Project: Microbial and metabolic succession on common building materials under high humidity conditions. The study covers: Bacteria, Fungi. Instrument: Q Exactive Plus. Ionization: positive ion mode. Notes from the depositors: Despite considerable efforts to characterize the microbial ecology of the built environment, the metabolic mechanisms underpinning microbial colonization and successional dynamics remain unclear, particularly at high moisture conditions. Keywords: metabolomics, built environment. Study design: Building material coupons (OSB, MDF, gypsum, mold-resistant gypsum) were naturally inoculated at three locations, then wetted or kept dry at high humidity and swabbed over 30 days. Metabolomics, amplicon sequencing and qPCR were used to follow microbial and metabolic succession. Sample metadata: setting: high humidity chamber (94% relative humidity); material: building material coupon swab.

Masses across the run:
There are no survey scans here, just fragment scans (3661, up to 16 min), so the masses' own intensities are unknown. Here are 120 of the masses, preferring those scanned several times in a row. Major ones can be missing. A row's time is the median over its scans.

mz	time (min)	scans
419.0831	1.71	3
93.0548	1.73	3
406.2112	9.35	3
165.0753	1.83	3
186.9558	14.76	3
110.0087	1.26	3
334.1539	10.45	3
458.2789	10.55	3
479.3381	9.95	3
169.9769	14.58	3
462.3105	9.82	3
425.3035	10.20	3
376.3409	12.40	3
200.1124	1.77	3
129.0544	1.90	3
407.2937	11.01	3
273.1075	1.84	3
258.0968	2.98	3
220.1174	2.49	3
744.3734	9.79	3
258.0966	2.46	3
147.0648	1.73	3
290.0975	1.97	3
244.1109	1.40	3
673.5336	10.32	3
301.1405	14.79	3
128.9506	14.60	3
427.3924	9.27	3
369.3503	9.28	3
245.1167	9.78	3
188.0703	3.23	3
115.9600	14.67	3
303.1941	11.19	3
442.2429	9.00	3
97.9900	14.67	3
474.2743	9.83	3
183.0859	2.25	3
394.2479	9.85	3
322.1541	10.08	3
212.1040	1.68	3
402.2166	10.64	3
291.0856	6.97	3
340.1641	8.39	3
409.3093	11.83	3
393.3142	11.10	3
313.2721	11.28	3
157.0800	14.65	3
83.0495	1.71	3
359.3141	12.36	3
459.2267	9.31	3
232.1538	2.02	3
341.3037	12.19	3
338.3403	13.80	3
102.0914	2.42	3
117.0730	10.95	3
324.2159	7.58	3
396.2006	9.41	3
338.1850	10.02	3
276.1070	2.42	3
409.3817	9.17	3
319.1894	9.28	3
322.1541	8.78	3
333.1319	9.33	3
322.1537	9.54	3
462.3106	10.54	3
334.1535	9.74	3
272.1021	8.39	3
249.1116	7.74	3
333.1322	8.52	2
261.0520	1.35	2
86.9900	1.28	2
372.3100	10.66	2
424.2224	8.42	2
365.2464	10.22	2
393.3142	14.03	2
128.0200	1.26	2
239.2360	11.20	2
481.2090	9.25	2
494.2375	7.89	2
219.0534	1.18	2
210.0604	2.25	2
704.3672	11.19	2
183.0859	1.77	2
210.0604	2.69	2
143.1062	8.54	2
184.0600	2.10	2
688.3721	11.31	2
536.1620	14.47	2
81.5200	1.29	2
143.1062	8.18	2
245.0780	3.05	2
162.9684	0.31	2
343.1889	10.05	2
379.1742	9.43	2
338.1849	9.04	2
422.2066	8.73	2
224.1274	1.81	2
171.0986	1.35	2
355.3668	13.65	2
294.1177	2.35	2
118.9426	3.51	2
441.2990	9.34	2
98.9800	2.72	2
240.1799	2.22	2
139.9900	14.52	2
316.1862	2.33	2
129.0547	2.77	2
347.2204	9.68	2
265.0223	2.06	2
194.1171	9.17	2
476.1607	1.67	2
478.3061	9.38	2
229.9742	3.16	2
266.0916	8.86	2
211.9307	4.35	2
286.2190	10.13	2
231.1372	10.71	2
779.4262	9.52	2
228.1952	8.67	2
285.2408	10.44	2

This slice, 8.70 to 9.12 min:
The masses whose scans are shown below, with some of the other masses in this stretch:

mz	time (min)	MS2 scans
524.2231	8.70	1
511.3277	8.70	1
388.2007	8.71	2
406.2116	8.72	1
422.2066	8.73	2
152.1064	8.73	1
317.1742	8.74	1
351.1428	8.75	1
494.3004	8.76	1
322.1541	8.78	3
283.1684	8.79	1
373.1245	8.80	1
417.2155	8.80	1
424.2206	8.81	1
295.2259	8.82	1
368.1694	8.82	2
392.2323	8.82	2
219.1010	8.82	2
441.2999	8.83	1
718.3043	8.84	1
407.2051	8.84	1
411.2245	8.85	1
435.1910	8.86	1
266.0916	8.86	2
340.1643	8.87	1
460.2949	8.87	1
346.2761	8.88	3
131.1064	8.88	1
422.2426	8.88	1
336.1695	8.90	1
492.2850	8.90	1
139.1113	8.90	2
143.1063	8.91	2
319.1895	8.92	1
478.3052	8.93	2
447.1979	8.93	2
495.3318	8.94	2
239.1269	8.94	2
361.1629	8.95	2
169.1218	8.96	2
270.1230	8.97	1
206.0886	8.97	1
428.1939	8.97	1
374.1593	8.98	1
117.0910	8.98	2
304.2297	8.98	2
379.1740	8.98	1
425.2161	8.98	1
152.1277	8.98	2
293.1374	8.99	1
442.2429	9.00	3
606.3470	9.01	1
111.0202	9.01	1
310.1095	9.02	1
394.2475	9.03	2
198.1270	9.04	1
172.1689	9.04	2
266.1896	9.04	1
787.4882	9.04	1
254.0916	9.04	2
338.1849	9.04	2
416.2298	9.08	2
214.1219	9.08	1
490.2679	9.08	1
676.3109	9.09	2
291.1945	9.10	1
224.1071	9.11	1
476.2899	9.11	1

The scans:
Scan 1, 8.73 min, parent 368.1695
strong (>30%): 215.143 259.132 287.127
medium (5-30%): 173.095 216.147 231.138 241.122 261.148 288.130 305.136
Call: C18H26NO7+; most likely C18H22O7 as [M+NH4]+. No structure assigned.
Peaks: 173.095: C12H13O+ (loss of C6H13NO6) | 215.143: C15H19O+ (loss of C3H7NO6) | 231.138: C15H19O2+ (loss of C3H7NO5) | 241.122: C16H17O2+ | 259.132: C16H19O3+ (loss of C2H7NO4) | 261.148: C16H21O3+ (loss of C2H5NO4) | 287.127: C17H19O4+

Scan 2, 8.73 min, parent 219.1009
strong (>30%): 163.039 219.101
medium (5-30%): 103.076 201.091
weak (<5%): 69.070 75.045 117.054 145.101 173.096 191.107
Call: The ion is C13H15O3+.
Peaks: 69.070: C5H9+ (loss of C8H6O3) | 75.045: C3H7O2+ (loss of C10H8O) | 103.076: C5H11O2+ (loss of C8H4O) | 117.054: C5H9O3+ (loss of C8H6) | 145.101: C11H13+ (loss of C2H2O3) | 163.039: C9H7O3+ (loss of C4H8) | 173.096: C12H13O+ (loss of CH2O2) | 191.107: C12H15O2+ (loss of CO) | 201.091: C13H13O2+ (loss of H2O) | 219.101: C13H15O3+ (precursor)

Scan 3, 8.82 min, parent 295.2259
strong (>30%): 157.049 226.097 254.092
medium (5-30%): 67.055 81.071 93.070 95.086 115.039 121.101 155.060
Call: Tentative composition C18H31O3+. Some main peaks are unassigned, so the spectrum may be mixed.

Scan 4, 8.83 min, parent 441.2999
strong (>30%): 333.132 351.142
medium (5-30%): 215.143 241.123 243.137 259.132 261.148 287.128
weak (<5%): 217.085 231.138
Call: Tentative composition C28H41O4+. This scan alone may not settle the call. Some main peaks are unassigned, so the spectrum may be mixed.

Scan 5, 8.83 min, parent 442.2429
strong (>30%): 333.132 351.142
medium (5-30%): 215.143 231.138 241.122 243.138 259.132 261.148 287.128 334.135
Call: C22H36NO8+; most likely C22H32O8 as [M+NH4]+. No structure assigned. Some main peaks are unassigned, so the spectrum may be mixed.

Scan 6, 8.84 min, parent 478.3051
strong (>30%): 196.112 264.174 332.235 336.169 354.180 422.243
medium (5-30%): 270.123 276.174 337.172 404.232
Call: The ion is C29H40N3O3+.
Peaks: 196.112: C14H14N+ | 264.174: C19H22N+ | 270.123: C15H16N3O2+ | 276.174: C20H22N+ | 332.235: C21H32O3+• | 354.180: C20H24N3O3+ (loss of C9H16) | 404.232: C25H30N3O2+ (loss of C4H10O) | 422.243: C25H32N3O3+ (loss of C4H8)

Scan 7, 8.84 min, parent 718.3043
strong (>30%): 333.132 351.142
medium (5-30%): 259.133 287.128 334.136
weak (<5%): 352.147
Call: Formula candidates: C36H48NO14+ 0.38. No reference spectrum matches.

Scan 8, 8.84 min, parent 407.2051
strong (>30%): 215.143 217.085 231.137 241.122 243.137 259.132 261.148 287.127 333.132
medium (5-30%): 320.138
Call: C22H31O7+; most likely C22H30O7 as [M+H]+. No structure assigned.
Peaks: 215.143: C15H19O+ (loss of C7H12O6) | 217.085: C13H13O3+ (loss of C9H18O4) | 231.137: C15H19O2+ (loss of C7H12O5) | 241.122: C16H17O2+ (loss of C6H14O5) | 243.137: C16H19O2+ (loss of C6H12O5) | 259.132: C16H19O3+ (loss of C6H12O4) | 261.148: C16H21O3+ (loss of C6H10O4) | 287.127: C17H19O4+ (loss of C5H12O3) | 333.132: C18H21O6+ (loss of C4H10O)

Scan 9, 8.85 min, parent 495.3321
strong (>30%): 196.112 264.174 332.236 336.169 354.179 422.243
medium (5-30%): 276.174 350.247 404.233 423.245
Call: C29H43N4O3+; most likely C29H39N3O3 as [M+NH4]+. No structure assigned.
Peaks: 196.112: C14H14N+ | 264.174: C19H22N+ | 276.174: C20H22N+ | 332.236: C21H32O3+• | 404.233: C27H32O3+• | 422.243: C25H32N3O3+ (loss of C4H11N)

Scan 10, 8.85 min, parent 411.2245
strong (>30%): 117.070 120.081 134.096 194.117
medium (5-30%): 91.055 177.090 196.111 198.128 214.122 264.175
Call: By mass alone: 134.096 C9H12N+, 120.081 C8H10N+, 117.070 C9H9+, 91.055 C7H7+. Commonly read as 120.081 (phenylalanine immonium), though other structures fit. Formula: undetermined. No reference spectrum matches.

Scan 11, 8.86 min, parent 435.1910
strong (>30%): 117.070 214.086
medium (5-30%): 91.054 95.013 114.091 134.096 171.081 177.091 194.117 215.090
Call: The ion is C25H27N2O5+. Likely class: Carboxylic acids and derivatives.
Peaks: 91.054: C7H7+ | 95.013: C5H3O2+ | 114.091: C6H12NO+ | 117.070: C9H9+ | 134.096: C9H12N+ | 171.081: C12H11O+ | 177.091: C11H13O2+ | 194.117: C11H16NO2+ | 214.086: C13H12NO2+

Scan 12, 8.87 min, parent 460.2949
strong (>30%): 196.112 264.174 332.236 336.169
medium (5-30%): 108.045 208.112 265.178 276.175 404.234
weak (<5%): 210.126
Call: Comes out with scan 9, and the two masses fit one molecule, C29H39N3O3, as [M+NH4]+ there and [M+H-H2O]+ here. So this ion is probably C29H38N3O2+.
Peaks: 108.045: C6H6NO+ | 196.112: C14H14N+ | 208.112: C15H14N+ | 264.174: C19H22N+ (loss of C10H16N2O2) | 276.175: C20H22N+ (loss of C9H16N2O2) | 332.236: C24H30N+ (loss of C5H8N2O2) | 336.169: C20H22N3O2+ (loss of C9H16) | 404.234: C25H30N3O2+ (loss of C4H8)

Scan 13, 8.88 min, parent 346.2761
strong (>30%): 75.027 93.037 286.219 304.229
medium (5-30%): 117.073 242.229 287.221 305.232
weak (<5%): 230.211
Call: Losses from the precursor: C3H6 to 304.229. Formula candidates: C19H40NO2S+ 0.22. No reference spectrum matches.

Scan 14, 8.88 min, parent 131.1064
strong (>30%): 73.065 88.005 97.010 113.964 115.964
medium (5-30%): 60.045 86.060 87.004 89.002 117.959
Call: C7H15O2+; most likely C7H14O2 as [M+H]+. No structure assigned. Some main peaks are unassigned, so the spectrum may be mixed.

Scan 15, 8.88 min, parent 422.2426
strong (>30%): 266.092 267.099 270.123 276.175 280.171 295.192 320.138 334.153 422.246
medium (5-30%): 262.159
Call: Tentative composition C25H32N3O3+.
Chance of each structure for C25H31N3O3 [M+H]+: 6% Variecolorin I, C=CC(C)(C)c1[nH]c2ccc(CC=C(C)C)cc2c1C=C1NC(=O)C(C)(OC)NC1=O | 4% C=CC(C)(C)c1[nH]c2ccc(CCC(C)(C)OC)cc2c1C=c1[nH]c(=O)c(=C)[nH]c1=O (in silico) | 3% Neoechinulin F, C=CC(C)(C)c1[nH]c2cc(CC=C(C)C)ccc2c1C=C1NC(=O)C(C)(OC)NC1=O | 87% something else
Peaks: 262.159: C19H20N+ (loss of C6H12N2O3) | 266.092: C15H12N3O2+ (loss of C10H20O) | 267.099: C15H13N3O2+• | 270.123: C15H16N3O2+ (loss of C10H16O) | 276.175: C20H22N+ (loss of C5H10N2O3) | 280.171: C19H22NO+ (loss of C6H10N2O2) | 295.192: C20H25NO+• | 320.138: C19H18N3O2+ (loss of C6H14O) | 422.246: C25H32N3O3+ (precursor)

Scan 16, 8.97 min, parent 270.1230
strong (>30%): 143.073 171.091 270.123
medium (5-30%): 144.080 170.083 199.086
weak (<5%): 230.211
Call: The ion is C15H16N3O2+.
Peaks: 143.073: C10H9N+• | 171.091: C11H11N2+ (loss of C4H5NO2) | 199.086: C12H11N2O+ (loss of C3H5NO) | 270.123: C15H16N3O2+ (precursor)

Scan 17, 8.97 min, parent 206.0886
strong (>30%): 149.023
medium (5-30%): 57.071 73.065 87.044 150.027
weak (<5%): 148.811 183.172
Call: [M+H-H2O]+ of C12H14O4; best candidate, uncertain: Monobutyl phthalate, CCCCOC(=O)c1ccccc1C(=O)O. What was isolated is the M+1 isotope of that ion.

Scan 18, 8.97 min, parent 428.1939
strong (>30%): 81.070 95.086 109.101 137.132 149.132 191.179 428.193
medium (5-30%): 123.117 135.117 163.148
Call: Tentative composition C24H27N3NaO3+. Another ion of the same compound would help confirm this.
Peaks: 81.070: C6H9+ | 95.086: C7H11+ | 109.101: C8H13+ | 123.117: C9H15+ | 135.117: C10H15+ | 137.132: C10H17+ | 149.132: C11H17+ | 163.148: C12H19+ | 191.179: C14H23+ | 428.193: C24H27N3NaO3+ (precursor)

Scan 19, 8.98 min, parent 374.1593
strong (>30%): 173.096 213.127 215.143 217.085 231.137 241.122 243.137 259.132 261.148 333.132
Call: Tentative composition C20H24NO6+.
Peaks: 173.096: C12H13O+ | 213.127: C15H17O+ (loss of C5H7NO5) | 215.143: C15H19O+ (loss of C5H5NO5) | 217.085: C13H13O3+ (loss of C7H11NO3) | 231.137: C15H19O2+ (loss of C5H5NO4) | 241.122: C16H17O2+ (loss of C4H7NO4) | 243.137: C16H19O2+ (loss of C4H5NO4) | 259.132: C16H19O3+ (loss of C4H5NO3) | 261.148: C16H21O3+ (loss of C4H3NO3) | 333.132: C18H21O6+ (loss of C2H3N)

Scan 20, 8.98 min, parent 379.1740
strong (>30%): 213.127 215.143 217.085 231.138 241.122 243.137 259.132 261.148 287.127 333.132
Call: C20H27O7+; most likely C20H26O7 as [M+H]+. No structure assigned.
Peaks: 213.127: C15H17O+ (loss of C5H10O6) | 215.143: C15H19O+ (loss of C5H8O6) | 217.085: C13H13O3+ (loss of C7H14O4) | 231.138: C15H19O2+ (loss of C5H8O5) | 241.122: C16H17O2+ (loss of C4H10O5) | 243.137: C16H19O2+ (loss of C4H8O5) | 259.132: C16H19O3+ (loss of C4H8O4) | 261.148: C16H21O3+ (loss of C4H6O4) | 287.127: C17H19O4+ (loss of C3H8O3) | 333.132: C18H21O6+ (loss of C2H6O)

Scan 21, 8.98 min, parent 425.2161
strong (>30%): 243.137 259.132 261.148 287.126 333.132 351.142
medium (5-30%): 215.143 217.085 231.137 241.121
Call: Appears at about the same time as scan 5, and the two masses fit one molecule, C22H32O8, as [M+NH4]+ there and [M+H]+ here. The ion is then C22H33O8+.
Peaks: 215.143: C15H19O+ | 217.085: C13H13O3+ | 231.137: C15H19O2+ (loss of C7H14O6) | 243.137: C16H19O2+ (loss of C6H14O6) | 259.132: C16H19O3+ (loss of C6H14O5) | 261.148: C16H21O3+ (loss of C6H12O5)

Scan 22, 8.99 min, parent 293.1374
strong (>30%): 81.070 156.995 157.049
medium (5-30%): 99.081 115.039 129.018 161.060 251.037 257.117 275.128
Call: Tentatively Cladosporin, CC1CCCC(CC2Cc3cc(O)cc(O)c3C(=O)O2)O1 or a related isomer (C16H20O5, [M+H]+).
Chance of each structure for C16H20O5 [M+H]+: 25% Cladosporin, CC1CCCC(CC2Cc3cc(O)cc(O)c3C(=O)O2)O1 | 75% something else
Peaks: 81.070: C6H9+ | 99.081: C6H11O+ (loss of C10H10O4) | 115.039: C5H7O3+ (loss of C11H14O2) | 129.018: C5H5O4+ (loss of C11H16O) | 157.049: C7H9O4+ (loss of C9H12O) | 161.060: C10H9O2+ (loss of C6H12O3) | 257.117: C16H17O3+ (loss of 2 H2O) | 275.128: C16H19O4+ (loss of H2O)

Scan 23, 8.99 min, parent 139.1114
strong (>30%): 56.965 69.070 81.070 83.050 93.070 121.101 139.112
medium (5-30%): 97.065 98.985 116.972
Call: The ion is C9H15O+. May be an in-source fragment.
Peaks: 69.070: C5H9+ (loss of C4H6O) | 81.070: C6H9+ (loss of C3H6O) | 83.050: C5H7O+ (loss of C4H8) | 93.070: C7H9+ (loss of C2H6O) | 97.065: C6H9O+ (loss of C3H6) | 121.101: C9H13+ (loss of H2O) | 139.112: C9H15O+ (precursor)

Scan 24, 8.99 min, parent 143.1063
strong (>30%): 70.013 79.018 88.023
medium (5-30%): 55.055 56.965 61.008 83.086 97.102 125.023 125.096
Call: C8H15O2+; most likely C8H14O2 as [M+H]+. No structure assigned. Some main peaks are unassigned, so the spectrum may be mixed.

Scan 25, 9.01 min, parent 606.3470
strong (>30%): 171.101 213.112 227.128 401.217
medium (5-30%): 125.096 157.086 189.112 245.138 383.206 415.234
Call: Tentative composition C29H52NO12+.
Peaks: 125.096: C8H13O+ | 157.086: C8H13O3+ | 171.101: C9H15O3+ | 189.112: C9H17O4+ | 213.112: C11H17O4+ | 227.128: C12H19O4+ | 245.138: C12H21O5+ | 383.206: C20H31O7+ | 401.217: C20H33O8+ | 415.234: C21H35O8+ (loss of C8H17NO4)

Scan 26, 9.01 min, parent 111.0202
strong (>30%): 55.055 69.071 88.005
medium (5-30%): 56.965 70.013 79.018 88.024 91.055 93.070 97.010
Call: Tentative composition C4H8KO+. Another ion of the same compound would help confirm this. Some main peaks are unassigned, so the spectrum may be mixed.

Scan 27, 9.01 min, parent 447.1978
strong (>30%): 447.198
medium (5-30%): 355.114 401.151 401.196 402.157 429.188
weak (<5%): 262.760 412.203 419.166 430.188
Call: Comes out with scan 5, and together they fit one molecule, C22H32O8, as [M+NH4]+ there and [M+Na]+ here. The ion is then C22H32NaO8+.

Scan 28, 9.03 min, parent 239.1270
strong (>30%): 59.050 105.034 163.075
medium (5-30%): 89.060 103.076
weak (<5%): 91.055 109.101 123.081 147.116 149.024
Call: C13H19O4+; most likely C13H18O4 as [M+H]+. No structure assigned.
Chance of each structure for C13H18O4 [M+H]+: 14% 2-[2-(2-methoxyethoxy)ethoxy]-1-phenylethanone, COCCOCCOCC(=O)c1ccccc1 | 9% 1-(2-hydroxypropoxy)propan-2-yl benzoate, CC(O)COCC(C)OC(=O)c1ccccc1 | 77% something else
Peaks: 59.050: C3H7O+ (loss of C10H12O3) | 89.060: C4H9O2+ (loss of C9H10O2) | 91.055: C7H7+ (loss of C6H12O4) | 103.076: C5H11O2+ (loss of C8H8O2) | 105.034: C7H5O+ (loss of C6H14O3) | 109.101: C8H13+ (loss of C5H6O4) | 163.075: C10H11O2+ (loss of C3H8O2)

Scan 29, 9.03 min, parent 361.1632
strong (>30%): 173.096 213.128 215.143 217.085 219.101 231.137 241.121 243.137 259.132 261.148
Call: Elutes with scan 20, and the two masses fit one molecule, C20H26O7, as [M+H]+ there and [M+H-H2O]+ here. The ion is then C20H25O6+.
Peaks: 173.096: C12H13O+ (loss of C8H12O5) | 213.128: C15H17O+ (loss of C5H8O5) | 215.143: C15H19O+ (loss of C5H6O5) | 217.085: C13H13O3+ (loss of C7H12O3) | 219.101: C13H15O3+ (loss of C7H10O3) | 231.137: C15H19O2+ (loss of C5H6O4) | 243.137: C16H19O2+ (loss of C4H6O4) | 259.132: C16H19O3+ (loss of C4H6O3) | 261.148: C16H21O3+ (loss of C4H4O3)

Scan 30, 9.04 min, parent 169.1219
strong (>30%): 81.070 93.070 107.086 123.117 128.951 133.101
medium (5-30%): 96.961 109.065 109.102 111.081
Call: C10H17O2+; most likely C10H16O2 as [M+H]+. No structure assigned.
Peaks: 81.070: C6H9+ (loss of C4H8O2) | 93.070: C7H9+ (loss of C3H8O2) | 107.086: C8H11+ (loss of C2H6O2) | 109.065: C7H9O+ (loss of C3H8O) | 109.102: C8H13+ (loss of C2H4O2) | 111.081: C7H11O+ (loss of C3H6O) | 123.117: C9H15+ (loss of CH2O2) | 133.101: C10H13+ (loss of 2 H2O)

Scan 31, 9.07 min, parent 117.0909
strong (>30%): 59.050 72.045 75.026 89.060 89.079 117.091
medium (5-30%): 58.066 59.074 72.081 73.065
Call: Tentative composition C6H13O2+. May be an in-source fragment.

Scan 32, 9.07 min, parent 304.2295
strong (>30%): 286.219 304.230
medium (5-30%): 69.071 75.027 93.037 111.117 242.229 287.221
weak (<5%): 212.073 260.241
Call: Losses from the precursor: H2O to 286.219. Formula candidates: C16H34NO2S+ 0.59. If right, neutral C16H33NO2S, [M+H]+. Under C16H34NO2S+: peaks explained: 286.219 C16H32NOS+, 260.241 C15H34NS+, 111.117 C8H15+, 93.037 C3H9OS+, 75.027 C3H7S+, 69.071 C5H9+. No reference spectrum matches.

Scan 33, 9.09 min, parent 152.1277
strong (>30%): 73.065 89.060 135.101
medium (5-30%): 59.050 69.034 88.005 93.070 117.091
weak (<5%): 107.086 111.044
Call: Likely 2-(2-Ethoxyethoxy)ethanol, CCOCCOCCO (C6H14O3, [M+NH4]+). Likely class: Organooxygen compounds.
Chance of each structure for C6H14O3 [M+NH4]+: 79% 2-(2-Ethoxyethoxy)ethanol, CCOCCOCCO | 21% something else
Peaks: 59.050: C3H7O+ | 69.034: C4H5O+ | 73.065: C4H9O+ (*CCOCC) | 89.060: C4H9O2+ | 117.091: C6H13O2+ (loss of H2O + NH3) | 135.101: C6H15O3+ (loss of NH3)

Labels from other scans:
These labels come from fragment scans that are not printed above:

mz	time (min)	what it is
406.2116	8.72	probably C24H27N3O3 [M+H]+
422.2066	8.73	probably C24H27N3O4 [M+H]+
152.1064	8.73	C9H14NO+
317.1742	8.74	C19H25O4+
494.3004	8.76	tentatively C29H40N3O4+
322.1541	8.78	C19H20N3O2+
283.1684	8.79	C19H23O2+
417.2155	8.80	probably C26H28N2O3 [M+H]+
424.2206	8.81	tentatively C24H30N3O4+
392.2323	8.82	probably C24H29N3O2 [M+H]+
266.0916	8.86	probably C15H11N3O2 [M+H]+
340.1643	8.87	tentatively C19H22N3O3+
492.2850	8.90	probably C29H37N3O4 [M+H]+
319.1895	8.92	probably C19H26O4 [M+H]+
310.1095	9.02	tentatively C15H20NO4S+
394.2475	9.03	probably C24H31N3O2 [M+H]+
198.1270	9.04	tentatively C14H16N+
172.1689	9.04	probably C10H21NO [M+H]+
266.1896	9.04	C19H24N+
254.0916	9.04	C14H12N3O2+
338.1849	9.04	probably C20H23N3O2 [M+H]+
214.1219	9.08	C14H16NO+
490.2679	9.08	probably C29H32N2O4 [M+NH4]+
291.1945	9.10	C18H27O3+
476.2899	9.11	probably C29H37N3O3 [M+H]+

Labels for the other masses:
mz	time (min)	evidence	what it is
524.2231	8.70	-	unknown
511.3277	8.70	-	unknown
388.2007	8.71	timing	probably [M+H-H2O]+ of the molecule that gives 406.2116 (C24H27N3O3)
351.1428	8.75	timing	probably [M+H]+ of the molecule that gives 368.1694 (C18H22O7)
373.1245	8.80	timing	probably [M+Na]+ of the molecule that gives 368.1694 (C18H22O7)
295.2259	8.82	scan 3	tentatively C18H31O3+ (the spectrum may be mixed)
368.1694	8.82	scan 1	probably C18H22O7 [M+NH4]+
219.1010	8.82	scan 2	C13H15O3+
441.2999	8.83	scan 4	tentatively C28H41O4+ (the spectrum may be mixed)
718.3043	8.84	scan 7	unknown
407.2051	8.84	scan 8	probably C22H30O7 [M+H]+
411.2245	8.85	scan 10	unknown
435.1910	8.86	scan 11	C25H27N2O5+
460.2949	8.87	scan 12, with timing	probably [M+H-H2O]+ of the molecule that gives 495.3318 (C29H39N3O3)
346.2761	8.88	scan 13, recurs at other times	unknown (perhaps background, or a peak's tail)
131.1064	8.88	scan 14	probably C7H14O2 [M+H]+ (the spectrum may be mixed)
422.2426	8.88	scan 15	tentatively C25H32N3O3+
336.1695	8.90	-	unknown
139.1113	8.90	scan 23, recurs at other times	C9H15O+ (perhaps background, or a peak's tail)
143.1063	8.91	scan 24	probably C8H14O2 [M+H]+ (the spectrum may be mixed)
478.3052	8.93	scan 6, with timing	probably [M+H]+ of the molecule that gives 495.3318 (C29H39N3O3)
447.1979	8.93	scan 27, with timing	probably [M+Na]+ of the molecule that gives 442.2429 (C22H32O8)
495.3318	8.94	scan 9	probably C29H39N3O3 [M+NH4]+
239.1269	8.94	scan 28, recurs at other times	probably C13H18O4 [M+H]+ (perhaps background, or a peak's tail)
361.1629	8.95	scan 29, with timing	probably [M+H-H2O]+ of the molecule that gives 379.1740 (C20H26O7)
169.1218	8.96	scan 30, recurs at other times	probably C10H16O2 [M+H]+ (perhaps background, or a peak's tail)
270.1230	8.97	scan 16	C15H16N3O2+
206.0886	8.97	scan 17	perhaps an isotope peak of C12H13O3+
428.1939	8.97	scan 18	tentatively C24H27N3NaO3+
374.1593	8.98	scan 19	tentatively C20H24NO6+
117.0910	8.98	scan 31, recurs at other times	tentatively C6H13O2+ (perhaps background, or a peak's tail)
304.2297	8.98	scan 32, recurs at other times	unknown (perhaps background, or a peak's tail)
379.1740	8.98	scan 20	probably C20H26O7 [M+H]+
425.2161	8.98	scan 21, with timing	probably [M+H]+ of the molecule that gives 442.2429 (C22H32O8)
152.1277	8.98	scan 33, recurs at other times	likely 2-(2-Ethoxyethoxy)ethanol, C6H14O3 [M+NH4]+, usually a lab contaminant (perhaps background, or a peak's tail)
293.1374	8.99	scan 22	tentatively Cladosporin or an isomer, C16H20O5 [M+H]+
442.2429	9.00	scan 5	probably C22H32O8 [M+NH4]+ (the spectrum may be mixed)
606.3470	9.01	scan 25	tentatively C29H52NO12+
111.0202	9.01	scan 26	tentatively C4H8KO+ (the spectrum may be mixed)
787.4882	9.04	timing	probably [2M+H]+ of the molecule that gives 394.2475 (C24H31N3O2)
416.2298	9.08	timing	probably [M+Na]+ of the molecule that gives 394.2475 (C24H31N3O2)
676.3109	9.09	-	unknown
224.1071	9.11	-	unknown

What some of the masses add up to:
- At 8.72 min, 2 masses probably come from one molecule, C24H27N3O3: 406.2116 [M+H]+ and 388.2007 [M+H-H2O]+.
- At 8.82 min, 3 masses probably come from one molecule, C18H22O7: 368.1694 [M+NH4]+, 351.1428 [M+H]+ and 373.1245 [M+Na]+.
- At 8.94 min, 3 masses probably come from one molecule, C29H39N3O3: 495.3318 [M+NH4]+, 478.3052 [M+H]+ and 460.2949 [M+H-H2O]+.
- At 8.98 min, 2 masses probably come from one molecule, C20H26O7: 379.1740 [M+H]+ and 361.1629 [M+H-H2O]+.
- At 9.00 min, 3 masses probably come from one molecule, C22H32O8: 442.2429 [M+NH4]+, 425.2161 [M+H]+ and 447.1979 [M+Na]+.
- At 9.03 min, 3 masses probably come from one molecule, C24H31N3O2: 394.2475 [M+H]+, 416.2298 [M+Na]+ and 787.4882 [2M+H]+.